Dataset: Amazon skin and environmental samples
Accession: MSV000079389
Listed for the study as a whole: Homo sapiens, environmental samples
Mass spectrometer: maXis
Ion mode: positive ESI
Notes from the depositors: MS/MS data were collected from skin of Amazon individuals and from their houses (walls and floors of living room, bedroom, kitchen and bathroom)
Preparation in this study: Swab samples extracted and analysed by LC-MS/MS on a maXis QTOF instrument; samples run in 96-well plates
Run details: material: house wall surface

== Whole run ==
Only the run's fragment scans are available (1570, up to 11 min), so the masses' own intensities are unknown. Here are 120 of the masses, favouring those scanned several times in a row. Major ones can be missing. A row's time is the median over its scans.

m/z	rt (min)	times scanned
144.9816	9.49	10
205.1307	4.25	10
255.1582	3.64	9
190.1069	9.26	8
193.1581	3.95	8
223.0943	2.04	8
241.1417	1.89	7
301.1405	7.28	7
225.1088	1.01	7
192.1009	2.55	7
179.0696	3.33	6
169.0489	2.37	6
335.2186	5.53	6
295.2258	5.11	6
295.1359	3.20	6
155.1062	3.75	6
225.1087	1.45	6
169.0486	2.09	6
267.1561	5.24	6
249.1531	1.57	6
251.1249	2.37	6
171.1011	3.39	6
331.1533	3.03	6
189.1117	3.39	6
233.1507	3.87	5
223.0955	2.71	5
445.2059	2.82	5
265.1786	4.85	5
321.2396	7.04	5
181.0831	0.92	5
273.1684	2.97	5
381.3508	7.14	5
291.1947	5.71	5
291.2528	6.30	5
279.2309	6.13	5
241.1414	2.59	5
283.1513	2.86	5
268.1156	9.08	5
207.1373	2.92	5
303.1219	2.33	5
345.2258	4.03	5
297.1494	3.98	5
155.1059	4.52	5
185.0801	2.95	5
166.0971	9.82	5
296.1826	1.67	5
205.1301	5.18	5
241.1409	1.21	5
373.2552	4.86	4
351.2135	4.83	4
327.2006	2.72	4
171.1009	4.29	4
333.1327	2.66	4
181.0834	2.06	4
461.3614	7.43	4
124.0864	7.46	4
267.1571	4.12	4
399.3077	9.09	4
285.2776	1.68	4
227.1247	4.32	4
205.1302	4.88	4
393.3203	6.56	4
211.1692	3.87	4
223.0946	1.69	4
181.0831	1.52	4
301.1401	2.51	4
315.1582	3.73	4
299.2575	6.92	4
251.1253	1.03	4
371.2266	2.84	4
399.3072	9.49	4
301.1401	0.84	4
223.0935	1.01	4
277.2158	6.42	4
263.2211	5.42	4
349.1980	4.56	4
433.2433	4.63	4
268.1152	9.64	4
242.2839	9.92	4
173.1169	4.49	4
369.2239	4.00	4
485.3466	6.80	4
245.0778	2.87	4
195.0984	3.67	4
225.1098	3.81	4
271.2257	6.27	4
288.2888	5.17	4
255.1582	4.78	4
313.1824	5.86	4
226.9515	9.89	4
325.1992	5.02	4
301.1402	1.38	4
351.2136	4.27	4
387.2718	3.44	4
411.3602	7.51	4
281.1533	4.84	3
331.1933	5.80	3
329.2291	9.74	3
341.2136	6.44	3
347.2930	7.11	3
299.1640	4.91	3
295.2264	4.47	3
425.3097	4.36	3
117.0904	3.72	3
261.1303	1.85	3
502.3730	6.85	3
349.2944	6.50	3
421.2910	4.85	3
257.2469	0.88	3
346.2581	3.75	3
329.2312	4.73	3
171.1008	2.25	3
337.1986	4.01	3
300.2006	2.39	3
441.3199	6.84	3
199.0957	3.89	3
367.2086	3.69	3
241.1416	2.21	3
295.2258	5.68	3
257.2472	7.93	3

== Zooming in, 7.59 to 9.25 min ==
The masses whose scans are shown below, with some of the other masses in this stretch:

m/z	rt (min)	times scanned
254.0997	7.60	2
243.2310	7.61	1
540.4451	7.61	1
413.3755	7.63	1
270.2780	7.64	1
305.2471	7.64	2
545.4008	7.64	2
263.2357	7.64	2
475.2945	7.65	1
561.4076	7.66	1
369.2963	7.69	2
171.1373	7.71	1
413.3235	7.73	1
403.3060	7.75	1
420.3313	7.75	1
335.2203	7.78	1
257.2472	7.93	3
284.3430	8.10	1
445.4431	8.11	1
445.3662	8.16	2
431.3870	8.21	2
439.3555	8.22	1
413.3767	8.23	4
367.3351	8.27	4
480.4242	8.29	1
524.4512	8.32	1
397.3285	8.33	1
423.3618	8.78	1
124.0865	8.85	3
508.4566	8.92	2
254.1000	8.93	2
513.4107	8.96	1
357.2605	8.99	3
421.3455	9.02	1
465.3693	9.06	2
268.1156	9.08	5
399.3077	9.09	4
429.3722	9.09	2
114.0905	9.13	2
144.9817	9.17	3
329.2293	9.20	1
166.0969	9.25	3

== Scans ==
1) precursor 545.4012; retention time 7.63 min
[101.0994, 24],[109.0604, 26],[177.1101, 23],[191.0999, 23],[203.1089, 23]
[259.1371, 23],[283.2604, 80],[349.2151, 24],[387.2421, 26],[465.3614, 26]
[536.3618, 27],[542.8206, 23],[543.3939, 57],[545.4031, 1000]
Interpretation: Composition C28H58NaO8+; not identified further. This ion alone may not settle the call.

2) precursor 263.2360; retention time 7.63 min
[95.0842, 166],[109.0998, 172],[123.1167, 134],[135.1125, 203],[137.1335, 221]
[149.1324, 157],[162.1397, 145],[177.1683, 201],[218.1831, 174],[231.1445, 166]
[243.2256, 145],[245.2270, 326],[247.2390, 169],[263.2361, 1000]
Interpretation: Composition C18H31O+; not identified further. This scan alone may not settle the call.

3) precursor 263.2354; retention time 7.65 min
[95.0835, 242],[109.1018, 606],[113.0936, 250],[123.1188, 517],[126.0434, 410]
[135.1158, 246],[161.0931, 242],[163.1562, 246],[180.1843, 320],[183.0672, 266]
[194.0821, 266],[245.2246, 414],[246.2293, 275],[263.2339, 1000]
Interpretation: Neutral losses: H2O to 245.2246.

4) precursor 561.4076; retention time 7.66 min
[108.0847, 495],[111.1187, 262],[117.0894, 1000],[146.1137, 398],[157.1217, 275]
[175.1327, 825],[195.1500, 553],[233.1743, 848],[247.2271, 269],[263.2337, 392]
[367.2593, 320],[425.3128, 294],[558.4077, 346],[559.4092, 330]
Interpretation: No confident match or formula.

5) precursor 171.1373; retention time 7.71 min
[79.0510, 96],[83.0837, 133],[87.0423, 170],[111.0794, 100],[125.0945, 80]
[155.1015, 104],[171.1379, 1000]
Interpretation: Composition C10H19O2+; not identified further. This scan alone may not settle the call.

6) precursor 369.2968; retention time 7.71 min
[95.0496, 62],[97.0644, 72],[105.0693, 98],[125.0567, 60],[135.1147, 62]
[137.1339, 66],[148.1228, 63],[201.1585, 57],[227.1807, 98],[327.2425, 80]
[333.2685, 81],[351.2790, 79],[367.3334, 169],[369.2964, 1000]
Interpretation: Tentative composition C20H42NaO4+. This ion alone may not settle the call.

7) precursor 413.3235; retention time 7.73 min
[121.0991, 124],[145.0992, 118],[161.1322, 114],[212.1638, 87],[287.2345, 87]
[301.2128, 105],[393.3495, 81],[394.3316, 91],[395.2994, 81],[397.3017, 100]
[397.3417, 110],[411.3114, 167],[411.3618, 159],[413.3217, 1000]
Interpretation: Tentative composition C22H46NaO5+. This ion alone may not settle the call.

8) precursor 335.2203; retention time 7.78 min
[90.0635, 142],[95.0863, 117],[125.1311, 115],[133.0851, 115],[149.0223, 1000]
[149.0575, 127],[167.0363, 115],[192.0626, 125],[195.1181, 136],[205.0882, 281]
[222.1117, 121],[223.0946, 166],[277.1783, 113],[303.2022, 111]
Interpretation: Composition C20H31O4+; not identified further. This scan alone may not settle the call.

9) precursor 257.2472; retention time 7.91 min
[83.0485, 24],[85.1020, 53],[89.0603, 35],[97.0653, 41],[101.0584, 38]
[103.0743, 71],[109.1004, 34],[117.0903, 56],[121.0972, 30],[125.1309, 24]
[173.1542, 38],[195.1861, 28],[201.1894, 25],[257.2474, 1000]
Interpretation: Composition C16H33O2+; not identified further.

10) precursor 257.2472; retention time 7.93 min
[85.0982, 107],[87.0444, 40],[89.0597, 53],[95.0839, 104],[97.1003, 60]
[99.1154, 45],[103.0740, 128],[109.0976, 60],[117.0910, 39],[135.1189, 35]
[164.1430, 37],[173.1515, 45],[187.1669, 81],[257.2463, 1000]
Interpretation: Composition C16H33O2+; not identified further. This scan alone may not settle the call.

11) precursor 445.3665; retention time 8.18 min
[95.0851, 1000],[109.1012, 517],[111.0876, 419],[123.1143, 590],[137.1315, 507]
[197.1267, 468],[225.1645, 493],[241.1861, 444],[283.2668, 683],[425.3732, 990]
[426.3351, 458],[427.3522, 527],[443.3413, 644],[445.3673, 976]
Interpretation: Tentative composition C29H49O3+. This scan alone may not settle the call. Some main peaks are unassigned, so the spectrum may be mixed.

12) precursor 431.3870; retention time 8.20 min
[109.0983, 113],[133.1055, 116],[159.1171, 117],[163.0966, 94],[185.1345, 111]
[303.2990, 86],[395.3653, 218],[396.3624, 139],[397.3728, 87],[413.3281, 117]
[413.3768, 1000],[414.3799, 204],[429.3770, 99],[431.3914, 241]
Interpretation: Composition C29H51O2+; not identified further. This scan alone may not settle the call. (p = 0.95).
Fragment ions:
  159.1171 C12H15+
  395.3653 C29H47+
  413.3768 C29H49O+
  431.3914 precursor

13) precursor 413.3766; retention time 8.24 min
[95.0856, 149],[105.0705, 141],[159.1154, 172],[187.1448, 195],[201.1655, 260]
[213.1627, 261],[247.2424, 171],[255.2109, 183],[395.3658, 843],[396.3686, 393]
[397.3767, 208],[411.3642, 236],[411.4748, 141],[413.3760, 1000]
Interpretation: Tentative composition C29H49O+.

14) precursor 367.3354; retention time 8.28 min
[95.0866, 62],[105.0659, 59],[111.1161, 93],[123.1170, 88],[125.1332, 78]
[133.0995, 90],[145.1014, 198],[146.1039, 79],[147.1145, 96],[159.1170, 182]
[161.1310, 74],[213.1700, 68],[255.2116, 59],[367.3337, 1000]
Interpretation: Tentative composition C27H43+.

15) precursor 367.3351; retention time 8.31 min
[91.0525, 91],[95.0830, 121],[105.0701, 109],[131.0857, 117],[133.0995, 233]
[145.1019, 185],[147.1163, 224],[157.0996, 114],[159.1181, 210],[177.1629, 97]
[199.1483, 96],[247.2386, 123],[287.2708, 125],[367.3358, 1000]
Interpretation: Composition C27H43+; not identified further. This scan alone may not settle the call.

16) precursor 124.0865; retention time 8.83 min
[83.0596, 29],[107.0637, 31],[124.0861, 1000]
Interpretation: Composition C6H10N3+; not identified further. This scan alone may not settle the call.

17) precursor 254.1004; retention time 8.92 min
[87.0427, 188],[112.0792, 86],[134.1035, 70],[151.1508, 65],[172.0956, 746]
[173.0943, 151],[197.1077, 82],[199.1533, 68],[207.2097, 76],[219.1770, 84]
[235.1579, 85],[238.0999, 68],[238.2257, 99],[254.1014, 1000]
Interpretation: Tentative composition C10H17NNaO5+. This scan alone may not settle the call.

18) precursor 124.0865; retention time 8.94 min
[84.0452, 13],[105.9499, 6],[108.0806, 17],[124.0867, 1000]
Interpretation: Composition C6H10N3+; not identified further. This scan alone may not settle the call.

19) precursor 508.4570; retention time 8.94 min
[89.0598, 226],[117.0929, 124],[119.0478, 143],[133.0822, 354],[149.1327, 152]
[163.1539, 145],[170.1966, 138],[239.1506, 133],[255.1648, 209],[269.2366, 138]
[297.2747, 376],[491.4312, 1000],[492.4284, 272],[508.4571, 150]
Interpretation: Tentative composition C28H62NO6+.

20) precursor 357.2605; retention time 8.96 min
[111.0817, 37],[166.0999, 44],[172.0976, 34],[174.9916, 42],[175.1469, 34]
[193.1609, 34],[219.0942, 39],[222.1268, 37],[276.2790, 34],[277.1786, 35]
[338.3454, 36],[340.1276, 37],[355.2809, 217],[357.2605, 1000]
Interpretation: Not annotated.

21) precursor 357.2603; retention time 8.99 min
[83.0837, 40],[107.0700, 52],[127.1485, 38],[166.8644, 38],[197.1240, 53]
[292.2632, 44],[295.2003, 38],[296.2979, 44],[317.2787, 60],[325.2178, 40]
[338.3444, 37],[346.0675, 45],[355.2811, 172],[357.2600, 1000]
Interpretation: By mass alone: 127.1485 C9H19+, 107.0700 C4H11O3+.

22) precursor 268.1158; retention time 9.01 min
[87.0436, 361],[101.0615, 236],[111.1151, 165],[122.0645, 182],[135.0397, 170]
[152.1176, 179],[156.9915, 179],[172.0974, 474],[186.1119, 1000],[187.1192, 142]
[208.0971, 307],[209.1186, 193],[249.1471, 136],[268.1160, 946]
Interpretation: Tentative composition C11H19NNaO5+. (p = 0.57). Likely class: Carboxylic acids and derivatives.
Fragment ions:
  87.0436 C4H7O2+
  172.0974 C8H14NO3+
  186.1119 C9H16NO3+
  208.0971 C11H14NO3+
  268.1160 precursor
Ranked candidates for C11H19NO5 [M+Na]+:
  CC(=O)OCCCN(CCOC(C)=O)C(C)=O (in silico) 11%
  other 89%

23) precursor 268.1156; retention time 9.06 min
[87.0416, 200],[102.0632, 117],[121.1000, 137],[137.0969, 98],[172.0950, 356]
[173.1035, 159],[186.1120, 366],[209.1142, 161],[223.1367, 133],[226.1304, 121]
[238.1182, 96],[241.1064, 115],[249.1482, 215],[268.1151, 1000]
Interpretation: Tentative composition C11H19NNaO5+. This scan alone may not settle the call.

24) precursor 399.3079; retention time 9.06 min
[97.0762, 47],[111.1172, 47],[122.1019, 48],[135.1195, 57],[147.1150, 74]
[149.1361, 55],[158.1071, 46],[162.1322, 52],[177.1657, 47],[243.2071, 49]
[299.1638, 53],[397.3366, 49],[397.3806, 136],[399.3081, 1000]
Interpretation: By mass alone: 111.1172 C8H15+, 97.0762 C5H9N2+.

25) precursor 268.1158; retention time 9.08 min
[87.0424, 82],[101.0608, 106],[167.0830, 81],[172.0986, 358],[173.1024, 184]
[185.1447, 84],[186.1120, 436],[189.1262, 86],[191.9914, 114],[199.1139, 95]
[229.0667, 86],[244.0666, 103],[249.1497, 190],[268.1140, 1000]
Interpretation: Tentative composition C11H19NNaO5+. This scan alone may not settle the call.

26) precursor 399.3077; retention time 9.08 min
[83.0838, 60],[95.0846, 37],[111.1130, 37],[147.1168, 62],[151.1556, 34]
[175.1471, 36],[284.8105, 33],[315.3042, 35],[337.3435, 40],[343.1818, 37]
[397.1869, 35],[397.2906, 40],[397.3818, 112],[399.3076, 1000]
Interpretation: By mass alone: 147.1168 C11H15+.

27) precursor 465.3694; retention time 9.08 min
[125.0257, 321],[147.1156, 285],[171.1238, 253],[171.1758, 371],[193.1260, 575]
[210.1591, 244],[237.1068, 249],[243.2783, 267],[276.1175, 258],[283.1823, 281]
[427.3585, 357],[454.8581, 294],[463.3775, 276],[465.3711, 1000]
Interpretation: Tentative composition C27H49N2O4+. Some main peaks are unassigned, so the spectrum may be mixed.

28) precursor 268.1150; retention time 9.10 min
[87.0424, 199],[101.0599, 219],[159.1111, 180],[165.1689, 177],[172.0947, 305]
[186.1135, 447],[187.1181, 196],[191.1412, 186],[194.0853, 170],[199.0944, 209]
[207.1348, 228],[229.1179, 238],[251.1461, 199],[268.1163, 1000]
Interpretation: Tentative composition C11H19NNaO5+. This scan alone may not settle the call.

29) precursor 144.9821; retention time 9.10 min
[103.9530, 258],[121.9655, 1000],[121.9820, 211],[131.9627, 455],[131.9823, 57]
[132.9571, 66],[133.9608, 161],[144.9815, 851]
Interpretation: Reads as inorganic or metal-containing ion. (p = 0.80)

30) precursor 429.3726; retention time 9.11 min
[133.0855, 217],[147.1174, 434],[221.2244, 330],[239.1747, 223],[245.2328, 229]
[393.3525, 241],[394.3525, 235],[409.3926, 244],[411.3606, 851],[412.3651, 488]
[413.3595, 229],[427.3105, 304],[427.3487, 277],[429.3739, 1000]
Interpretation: Composition C29H49O2+; not identified further.

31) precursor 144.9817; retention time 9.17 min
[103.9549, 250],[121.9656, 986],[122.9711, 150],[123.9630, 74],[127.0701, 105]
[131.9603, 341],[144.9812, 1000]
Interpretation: Reads as inorganic or metal-containing ion. (p = 0.80)

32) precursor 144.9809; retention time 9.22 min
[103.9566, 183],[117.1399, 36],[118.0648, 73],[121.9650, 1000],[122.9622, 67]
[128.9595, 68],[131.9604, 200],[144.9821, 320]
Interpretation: Reads as inorganic or metal-containing ion. (p = 0.80)

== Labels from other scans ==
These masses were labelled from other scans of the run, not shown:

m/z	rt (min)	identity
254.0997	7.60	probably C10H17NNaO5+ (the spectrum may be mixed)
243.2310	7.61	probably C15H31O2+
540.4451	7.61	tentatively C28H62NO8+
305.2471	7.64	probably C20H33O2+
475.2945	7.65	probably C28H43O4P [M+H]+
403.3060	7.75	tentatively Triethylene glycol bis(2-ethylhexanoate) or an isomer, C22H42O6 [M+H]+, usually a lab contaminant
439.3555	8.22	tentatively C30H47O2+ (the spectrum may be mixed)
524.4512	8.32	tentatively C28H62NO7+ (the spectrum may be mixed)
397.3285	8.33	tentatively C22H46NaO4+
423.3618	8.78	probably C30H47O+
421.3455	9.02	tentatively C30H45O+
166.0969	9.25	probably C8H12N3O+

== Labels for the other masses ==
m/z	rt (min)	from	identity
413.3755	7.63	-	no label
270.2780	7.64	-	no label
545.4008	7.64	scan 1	probably C28H58NaO8+
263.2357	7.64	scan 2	probably C18H31O+
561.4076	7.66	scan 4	no label
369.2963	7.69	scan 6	tentatively C20H42NaO4+
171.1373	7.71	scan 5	probably C10H19O2+
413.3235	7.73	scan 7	tentatively C22H46NaO5+
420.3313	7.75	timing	probably [M+NH4]+ of the molecule that gives 403.3060 (tentatively Triethylene glycol bis(2-ethylhexanoate) or an isomer), usually a lab contaminant
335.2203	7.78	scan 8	probably C20H31O4+
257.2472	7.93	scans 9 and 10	probably C16H33O2+
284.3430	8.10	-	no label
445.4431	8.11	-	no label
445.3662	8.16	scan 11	tentatively C29H49O3+ (the spectrum may be mixed)
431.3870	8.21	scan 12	probably C29H51O2+
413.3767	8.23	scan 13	tentatively C29H49O+
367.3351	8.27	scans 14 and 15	tentatively C27H43+
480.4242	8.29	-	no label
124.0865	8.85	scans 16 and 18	probably C6H10N3+
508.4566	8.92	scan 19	tentatively C28H62NO6+
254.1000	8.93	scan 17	tentatively C10H17NNaO5+
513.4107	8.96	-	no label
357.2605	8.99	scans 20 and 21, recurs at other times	no label (perhaps background, or a peak's tail)
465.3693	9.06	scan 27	tentatively C27H49N2O4+ (the spectrum may be mixed)
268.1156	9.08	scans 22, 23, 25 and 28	tentatively C11H19NNaO5+
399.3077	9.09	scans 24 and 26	no label
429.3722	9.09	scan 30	probably C29H49O2+
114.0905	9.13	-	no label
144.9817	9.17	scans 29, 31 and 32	probably an inorganic or metal-containing ion
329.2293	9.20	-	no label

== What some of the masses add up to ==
- At 7.75 min, 2 masses probably come from one molecule, tentatively Triethylene glycol bis(2-ethylhexanoate) or an isomer (C22H42O6), usually a lab contaminant: 403.3060 [M+H]+ and 420.3313 [M+NH4]+.